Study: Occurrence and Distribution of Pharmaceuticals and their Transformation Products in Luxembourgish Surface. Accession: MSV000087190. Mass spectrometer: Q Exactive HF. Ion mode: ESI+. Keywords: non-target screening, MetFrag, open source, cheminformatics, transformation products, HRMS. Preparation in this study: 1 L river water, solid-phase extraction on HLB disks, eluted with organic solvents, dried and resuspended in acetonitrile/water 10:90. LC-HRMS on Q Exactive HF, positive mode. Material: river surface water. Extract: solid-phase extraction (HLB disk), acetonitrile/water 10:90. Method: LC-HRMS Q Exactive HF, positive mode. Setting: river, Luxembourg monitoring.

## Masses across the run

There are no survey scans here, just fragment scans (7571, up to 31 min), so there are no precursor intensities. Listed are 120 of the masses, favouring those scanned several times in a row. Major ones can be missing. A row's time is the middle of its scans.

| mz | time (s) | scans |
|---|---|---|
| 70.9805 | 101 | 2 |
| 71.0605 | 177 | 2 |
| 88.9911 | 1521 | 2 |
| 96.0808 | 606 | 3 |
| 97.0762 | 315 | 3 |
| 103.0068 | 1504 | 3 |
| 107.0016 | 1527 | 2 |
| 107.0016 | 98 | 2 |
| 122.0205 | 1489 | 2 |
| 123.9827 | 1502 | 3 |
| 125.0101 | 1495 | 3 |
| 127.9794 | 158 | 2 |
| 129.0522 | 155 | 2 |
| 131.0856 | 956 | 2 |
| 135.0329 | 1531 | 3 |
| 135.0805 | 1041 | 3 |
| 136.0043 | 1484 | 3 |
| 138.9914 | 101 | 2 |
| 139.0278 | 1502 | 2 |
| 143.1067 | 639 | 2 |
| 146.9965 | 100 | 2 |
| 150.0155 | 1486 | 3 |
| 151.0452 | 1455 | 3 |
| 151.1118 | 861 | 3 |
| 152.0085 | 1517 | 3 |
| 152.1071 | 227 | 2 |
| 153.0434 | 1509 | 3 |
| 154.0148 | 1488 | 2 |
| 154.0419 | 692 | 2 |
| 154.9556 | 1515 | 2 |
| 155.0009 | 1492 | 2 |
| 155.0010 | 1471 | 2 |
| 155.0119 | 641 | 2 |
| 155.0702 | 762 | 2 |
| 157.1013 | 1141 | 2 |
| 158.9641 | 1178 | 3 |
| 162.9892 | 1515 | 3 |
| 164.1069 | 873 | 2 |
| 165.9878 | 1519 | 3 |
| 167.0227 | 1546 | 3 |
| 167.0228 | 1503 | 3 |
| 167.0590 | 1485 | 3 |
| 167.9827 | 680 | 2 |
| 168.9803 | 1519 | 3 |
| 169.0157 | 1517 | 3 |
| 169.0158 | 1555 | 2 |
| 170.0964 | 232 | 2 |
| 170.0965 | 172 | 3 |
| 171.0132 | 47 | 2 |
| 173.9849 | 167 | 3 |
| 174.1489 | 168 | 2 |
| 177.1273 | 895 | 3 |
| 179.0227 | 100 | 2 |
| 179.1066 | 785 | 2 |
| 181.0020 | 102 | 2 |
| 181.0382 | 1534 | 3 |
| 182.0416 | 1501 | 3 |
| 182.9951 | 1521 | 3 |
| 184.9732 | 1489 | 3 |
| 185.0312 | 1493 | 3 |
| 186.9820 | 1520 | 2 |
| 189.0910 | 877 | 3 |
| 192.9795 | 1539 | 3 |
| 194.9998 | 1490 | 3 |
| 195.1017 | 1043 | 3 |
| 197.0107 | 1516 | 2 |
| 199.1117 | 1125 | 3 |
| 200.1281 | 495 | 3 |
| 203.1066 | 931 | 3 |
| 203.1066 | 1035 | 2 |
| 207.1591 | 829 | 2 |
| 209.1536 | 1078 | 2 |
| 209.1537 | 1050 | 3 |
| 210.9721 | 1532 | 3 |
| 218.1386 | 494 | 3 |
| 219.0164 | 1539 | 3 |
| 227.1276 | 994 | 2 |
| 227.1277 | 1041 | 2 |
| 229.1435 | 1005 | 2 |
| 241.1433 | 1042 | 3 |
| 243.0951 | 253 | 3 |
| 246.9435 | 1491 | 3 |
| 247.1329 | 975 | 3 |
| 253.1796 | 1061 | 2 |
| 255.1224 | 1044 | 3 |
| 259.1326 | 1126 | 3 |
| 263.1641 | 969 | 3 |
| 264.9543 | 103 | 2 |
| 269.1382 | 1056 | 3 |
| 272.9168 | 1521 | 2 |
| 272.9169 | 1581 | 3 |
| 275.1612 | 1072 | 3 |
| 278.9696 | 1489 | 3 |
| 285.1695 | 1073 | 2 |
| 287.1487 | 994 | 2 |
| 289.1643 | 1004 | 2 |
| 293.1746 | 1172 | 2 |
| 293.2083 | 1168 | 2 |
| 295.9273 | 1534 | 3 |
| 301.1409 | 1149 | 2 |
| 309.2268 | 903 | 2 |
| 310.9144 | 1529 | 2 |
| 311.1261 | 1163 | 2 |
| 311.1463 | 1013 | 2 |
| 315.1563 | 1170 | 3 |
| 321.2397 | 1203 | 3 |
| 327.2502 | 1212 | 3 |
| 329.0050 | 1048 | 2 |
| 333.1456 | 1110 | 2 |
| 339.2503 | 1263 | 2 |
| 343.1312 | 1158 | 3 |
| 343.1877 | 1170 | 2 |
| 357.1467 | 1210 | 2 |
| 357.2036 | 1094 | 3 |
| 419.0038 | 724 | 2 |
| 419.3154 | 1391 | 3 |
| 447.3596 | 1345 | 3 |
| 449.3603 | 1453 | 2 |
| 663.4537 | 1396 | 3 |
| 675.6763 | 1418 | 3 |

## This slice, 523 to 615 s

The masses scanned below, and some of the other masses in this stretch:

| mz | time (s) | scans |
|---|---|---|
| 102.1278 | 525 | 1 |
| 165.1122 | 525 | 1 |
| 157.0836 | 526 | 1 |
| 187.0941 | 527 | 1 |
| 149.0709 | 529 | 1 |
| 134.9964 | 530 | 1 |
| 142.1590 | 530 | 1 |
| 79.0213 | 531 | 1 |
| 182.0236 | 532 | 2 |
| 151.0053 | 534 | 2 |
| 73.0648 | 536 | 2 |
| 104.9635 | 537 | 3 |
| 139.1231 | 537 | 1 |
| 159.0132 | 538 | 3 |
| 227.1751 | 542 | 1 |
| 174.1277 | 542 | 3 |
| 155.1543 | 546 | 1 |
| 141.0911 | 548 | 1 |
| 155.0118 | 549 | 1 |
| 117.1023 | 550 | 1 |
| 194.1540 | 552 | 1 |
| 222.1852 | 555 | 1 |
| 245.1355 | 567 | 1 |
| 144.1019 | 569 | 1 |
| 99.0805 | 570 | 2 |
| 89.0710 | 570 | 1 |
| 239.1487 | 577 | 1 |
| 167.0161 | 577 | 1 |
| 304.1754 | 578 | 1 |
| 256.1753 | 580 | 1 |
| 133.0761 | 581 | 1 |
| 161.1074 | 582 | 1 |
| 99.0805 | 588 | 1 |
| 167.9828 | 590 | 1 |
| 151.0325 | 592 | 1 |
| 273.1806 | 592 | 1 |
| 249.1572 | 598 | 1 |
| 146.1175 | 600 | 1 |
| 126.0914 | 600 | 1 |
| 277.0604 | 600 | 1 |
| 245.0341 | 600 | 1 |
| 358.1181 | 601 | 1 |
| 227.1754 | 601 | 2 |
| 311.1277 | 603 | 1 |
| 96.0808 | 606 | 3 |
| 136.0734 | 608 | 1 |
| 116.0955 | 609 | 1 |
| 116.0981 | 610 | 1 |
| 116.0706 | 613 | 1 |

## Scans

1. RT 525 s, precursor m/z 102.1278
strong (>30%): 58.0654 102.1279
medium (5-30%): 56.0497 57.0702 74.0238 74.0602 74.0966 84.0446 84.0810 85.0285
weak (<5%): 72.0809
Likely formula C6H15N ([M+H]+, ion C6H16N+). Class: Organonitrogen compounds.
Structure candidates for C6H15N [M+H]+, most likely first: Triethylamine, CCN(CC)CC (56%); hexylamine, CCCCCCN (4%); other (40%)
Peak assignments: 57.0702 C4H9+ (loss of C2H7N); 58.0654 C3H8N+ (loss of C3H8); 74.0966 C4H12N+ (loss of C2H4); 102.1279 precursor

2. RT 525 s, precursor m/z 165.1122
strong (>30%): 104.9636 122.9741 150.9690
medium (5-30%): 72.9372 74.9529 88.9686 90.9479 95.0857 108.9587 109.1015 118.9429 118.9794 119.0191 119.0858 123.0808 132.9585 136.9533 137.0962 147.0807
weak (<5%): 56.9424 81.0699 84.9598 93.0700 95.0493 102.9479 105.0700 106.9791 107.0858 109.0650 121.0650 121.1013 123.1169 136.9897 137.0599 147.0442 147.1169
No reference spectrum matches. Formula: undetermined.

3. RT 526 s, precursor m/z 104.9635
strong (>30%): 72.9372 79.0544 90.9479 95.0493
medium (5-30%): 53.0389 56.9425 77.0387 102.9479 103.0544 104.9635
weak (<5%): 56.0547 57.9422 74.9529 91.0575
Likely iron adduct ion: FeCH5O2+.

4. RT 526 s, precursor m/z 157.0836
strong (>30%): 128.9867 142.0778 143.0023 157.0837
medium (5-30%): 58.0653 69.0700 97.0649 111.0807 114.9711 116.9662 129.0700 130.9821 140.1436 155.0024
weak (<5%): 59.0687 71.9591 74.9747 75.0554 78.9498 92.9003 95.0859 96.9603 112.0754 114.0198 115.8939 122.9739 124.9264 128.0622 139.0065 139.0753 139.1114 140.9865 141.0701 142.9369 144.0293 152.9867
Ion formula probably C6H14NaO3+. This spectrum alone may not be enough to confirm it.

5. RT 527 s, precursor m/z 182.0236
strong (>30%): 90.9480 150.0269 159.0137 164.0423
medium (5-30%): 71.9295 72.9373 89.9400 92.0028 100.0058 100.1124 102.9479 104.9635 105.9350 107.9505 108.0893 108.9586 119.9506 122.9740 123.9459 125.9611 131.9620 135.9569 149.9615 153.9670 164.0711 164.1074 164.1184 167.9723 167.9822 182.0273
Likely iron adduct ion: FeC4H14O4+.

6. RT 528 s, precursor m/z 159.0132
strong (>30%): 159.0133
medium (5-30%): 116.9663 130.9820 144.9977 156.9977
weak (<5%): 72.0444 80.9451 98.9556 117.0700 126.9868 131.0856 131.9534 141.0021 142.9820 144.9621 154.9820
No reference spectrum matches. Formula: undetermined. Mass differences fit C2H4 to 130.9820, C3H6 to 116.9663.

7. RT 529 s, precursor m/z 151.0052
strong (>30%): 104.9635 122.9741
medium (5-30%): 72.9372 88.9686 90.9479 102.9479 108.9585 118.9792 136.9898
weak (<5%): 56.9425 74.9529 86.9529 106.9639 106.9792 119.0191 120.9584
Likely inorganic or metal-containing ion.

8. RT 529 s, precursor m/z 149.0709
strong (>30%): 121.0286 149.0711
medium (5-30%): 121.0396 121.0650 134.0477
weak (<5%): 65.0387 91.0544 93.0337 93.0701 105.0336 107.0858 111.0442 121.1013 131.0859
Composition C8H9N2O+; not identified further.

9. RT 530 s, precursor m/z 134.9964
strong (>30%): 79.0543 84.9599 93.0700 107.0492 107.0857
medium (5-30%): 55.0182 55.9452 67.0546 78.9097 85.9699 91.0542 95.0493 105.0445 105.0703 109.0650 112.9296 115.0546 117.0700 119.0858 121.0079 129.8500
Likely inorganic or metal-containing ion. This scan alone may not settle the call.

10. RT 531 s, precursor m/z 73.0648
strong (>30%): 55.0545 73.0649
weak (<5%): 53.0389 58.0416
Likely formula C4H8O ([M+H]+, ion C4H9O+). Class: Organooxygen compounds.
Structure candidates for C4H8O [M+H]+, most likely first: Butanone, CCC(C)=O (47%); 2-methylpropanal, CC(C)C=O (11%); other (42%)
Peak assignments: 55.0545 C4H7+ (loss of H2O); 73.0649 precursor

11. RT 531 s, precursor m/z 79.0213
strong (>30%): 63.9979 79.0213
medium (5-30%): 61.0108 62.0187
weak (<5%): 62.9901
C2H6OS, seen as [M+H]+; assigned to Dimethyl sulfoxide, C[S+](C)[O-].
Structure candidates for C2H6OS [M+H]+, most likely first: Dimethyl sulfoxide, C[S+](C)[O-] (90%); other (10%)
Peak assignments: 61.0108 C2H5S+ (loss of H2O); 79.0213 precursor

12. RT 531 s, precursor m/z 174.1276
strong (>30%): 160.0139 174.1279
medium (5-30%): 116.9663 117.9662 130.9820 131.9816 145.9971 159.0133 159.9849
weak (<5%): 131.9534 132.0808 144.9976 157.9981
Ion formula probably C12H16N+. This spectrum alone may not be enough to confirm it. Some main peaks are unassigned, so the spectrum may be mixed.

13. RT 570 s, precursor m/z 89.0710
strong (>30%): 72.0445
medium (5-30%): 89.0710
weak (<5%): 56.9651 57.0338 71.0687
Composition C3H9N2O+; not identified further.
Peak assignments: 72.0445 C3H6NO+ (loss of NH3); 89.0710 precursor

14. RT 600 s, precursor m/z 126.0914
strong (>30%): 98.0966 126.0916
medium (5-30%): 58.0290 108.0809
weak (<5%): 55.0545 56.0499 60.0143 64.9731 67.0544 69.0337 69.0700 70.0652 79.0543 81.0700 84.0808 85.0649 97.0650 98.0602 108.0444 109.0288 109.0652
Composition C7H12NO+; not identified further.
Peak assignments: 55.0545 C4H7+ (loss of C3H5NO); 58.0290 C2H4NO+ (loss of C5H8); 67.0544 C5H7+ (loss of C2H5NO); 69.0337 C4H5O+ (loss of C3H7N); 69.0700 C5H9+ (loss of C2H3NO); 70.0652 C4H8N+ (loss of C3H4O); 81.0700 C6H9+ (loss of CH3NO); 84.0808 C5H10N+ (loss of C2H2O); 97.0650 C6H9O+ (loss of CH3N); 98.0602 C5H8NO+ (loss of C2H4); 98.0966 C6H12N+ (loss of CO); 108.0809 C7H10N+ (loss of H2O); 109.0652 C7H9O+ (loss of NH3); 126.0916 precursor

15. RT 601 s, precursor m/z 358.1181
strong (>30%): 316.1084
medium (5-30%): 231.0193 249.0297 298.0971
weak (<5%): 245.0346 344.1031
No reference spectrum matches. Ranked ion formulas (unconfirmed): C21H16N3O3+, score 0.33; C12H26NO7P2+, score 0.16. Mass differences fit C2H2O to 316.1084.

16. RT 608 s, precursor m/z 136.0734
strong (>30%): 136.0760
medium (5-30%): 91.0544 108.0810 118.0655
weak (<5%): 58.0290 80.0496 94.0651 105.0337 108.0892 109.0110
Composition C8H10NO+; not identified further.
Peak assignments: 58.0290 C2H4NO+ (loss of C6H6); 80.0496 C5H6N+ (loss of C3H4O); 91.0544 C7H7+ (loss of CH3NO); 94.0651 C6H8N+ (loss of C2H2O); 105.0337 C7H5O+ (loss of CH5N); 108.0810 C7H10N+ (loss of CO); 118.0655 C8H8N+ (loss of H2O); 136.0760 precursor

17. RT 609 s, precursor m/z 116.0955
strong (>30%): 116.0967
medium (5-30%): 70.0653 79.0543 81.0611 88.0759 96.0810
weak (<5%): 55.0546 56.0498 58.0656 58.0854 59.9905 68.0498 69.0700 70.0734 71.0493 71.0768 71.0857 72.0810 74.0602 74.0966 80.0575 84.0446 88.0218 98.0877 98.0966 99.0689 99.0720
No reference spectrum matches. Formula: undetermined. By mass alone: 88.0759 C4H10NO+, 74.0966 C4H12N+, 74.0602 C3H8NO+, 71.0857 C5H11+, 71.0493 C4H7O+, 70.0653 C4H8N+, 69.0700 C5H9+, 56.0498 C3H6N+. Commonly read as 70.0653 (proline immonium), though other structures fit.

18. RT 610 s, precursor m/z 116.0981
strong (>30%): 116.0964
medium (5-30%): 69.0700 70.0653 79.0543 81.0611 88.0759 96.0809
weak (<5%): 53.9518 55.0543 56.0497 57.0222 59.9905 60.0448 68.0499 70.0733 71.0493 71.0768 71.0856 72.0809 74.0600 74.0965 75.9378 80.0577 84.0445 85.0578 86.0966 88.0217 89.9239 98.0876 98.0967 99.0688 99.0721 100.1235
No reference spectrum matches. Formula: undetermined. Mass differences fit H2O to 98.0876, H2O + NH3 to 81.0611, CH3NO to 71.0768.

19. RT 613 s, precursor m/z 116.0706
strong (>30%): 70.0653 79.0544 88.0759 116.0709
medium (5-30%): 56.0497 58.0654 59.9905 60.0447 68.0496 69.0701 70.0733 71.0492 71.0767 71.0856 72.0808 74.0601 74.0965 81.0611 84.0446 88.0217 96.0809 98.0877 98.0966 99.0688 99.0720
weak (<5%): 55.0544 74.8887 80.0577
Likely formula C5H9NO2 ([M+H]+, ion C5H10NO2+).
Peak assignments: 55.0544 C4H7+ (loss of CH3NO2); 56.0497 C3H6N+ (loss of C2H4O2); 58.0654 C3H8N+ (loss of C2H2O2); 60.0447 C2H6NO+ (loss of C3H4O); 68.0496 C4H6N+ (loss of CH4O2); 70.0653 C4H8N+ (loss of CH2O2); 71.0492 C4H7O+ (loss of CH3NO); 72.0808 C4H10N+ (loss of CO2); 74.0601 C3H8NO+ (loss of C2H2O); 84.0446 C4H6NO+ (loss of CH4O); 88.0759 C4H10NO+ (loss of CO); 116.0709 precursor

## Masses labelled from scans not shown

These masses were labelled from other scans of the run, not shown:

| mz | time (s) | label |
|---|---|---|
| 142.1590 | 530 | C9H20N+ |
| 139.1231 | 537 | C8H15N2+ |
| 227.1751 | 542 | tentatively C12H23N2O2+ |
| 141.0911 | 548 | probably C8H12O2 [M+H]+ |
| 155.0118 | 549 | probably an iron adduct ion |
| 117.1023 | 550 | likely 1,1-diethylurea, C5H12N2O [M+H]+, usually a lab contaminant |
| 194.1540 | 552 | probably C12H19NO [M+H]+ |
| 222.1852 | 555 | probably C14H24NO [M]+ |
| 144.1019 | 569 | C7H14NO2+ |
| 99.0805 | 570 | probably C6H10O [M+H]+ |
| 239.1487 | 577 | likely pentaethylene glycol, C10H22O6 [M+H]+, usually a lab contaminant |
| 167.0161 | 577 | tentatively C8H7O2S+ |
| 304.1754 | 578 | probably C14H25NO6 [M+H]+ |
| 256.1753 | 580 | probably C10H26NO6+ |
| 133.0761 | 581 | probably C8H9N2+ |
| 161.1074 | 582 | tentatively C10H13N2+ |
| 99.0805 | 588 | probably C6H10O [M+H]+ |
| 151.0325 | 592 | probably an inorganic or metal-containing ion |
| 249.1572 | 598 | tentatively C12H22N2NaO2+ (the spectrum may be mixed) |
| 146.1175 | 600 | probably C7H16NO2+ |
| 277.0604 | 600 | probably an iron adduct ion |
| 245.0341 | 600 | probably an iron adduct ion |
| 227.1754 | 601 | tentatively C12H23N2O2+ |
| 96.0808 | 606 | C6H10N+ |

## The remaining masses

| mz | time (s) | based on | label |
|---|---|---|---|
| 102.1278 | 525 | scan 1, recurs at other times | probably C6H15N [M+H]+ (perhaps background, or a peak's tail) |
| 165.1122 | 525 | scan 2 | no label |
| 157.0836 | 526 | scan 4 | tentatively C6H14NaO3+ |
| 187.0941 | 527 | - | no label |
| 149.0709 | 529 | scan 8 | probably C8H9N2O+ |
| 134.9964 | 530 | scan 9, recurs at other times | probably an inorganic or metal-containing ion (perhaps background, or a peak's tail) |
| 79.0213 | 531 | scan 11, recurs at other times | Dimethyl sulfoxide, C2H6OS [M+H]+, usually a lab contaminant (perhaps background, or a peak's tail) |
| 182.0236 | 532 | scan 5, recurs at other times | probably an iron adduct ion (perhaps background, or a peak's tail) |
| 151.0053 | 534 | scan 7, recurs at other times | probably an inorganic or metal-containing ion (perhaps background, or a peak's tail) |
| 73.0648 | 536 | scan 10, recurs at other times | probably C4H8O [M+H]+ (perhaps background, or a peak's tail) |
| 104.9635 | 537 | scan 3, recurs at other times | probably an iron adduct ion (perhaps background, or a peak's tail) |
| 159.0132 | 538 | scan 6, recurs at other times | no label (perhaps background, or a peak's tail) |
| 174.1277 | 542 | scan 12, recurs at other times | tentatively C12H16N+ (the spectrum may be mixed) (perhaps background, or a peak's tail) |
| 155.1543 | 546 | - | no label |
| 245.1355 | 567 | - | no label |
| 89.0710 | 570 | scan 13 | C3H9N2O+ |
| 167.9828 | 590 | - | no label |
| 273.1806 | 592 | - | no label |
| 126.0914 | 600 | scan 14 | C7H12NO+ |
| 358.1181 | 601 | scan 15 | no label |
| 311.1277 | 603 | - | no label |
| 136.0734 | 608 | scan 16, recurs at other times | C8H10NO+ (perhaps background, or a peak's tail) |
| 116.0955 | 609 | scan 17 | no label |
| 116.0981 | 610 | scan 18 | no label |
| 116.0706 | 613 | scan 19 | probably C5H9NO2 [M+H]+ |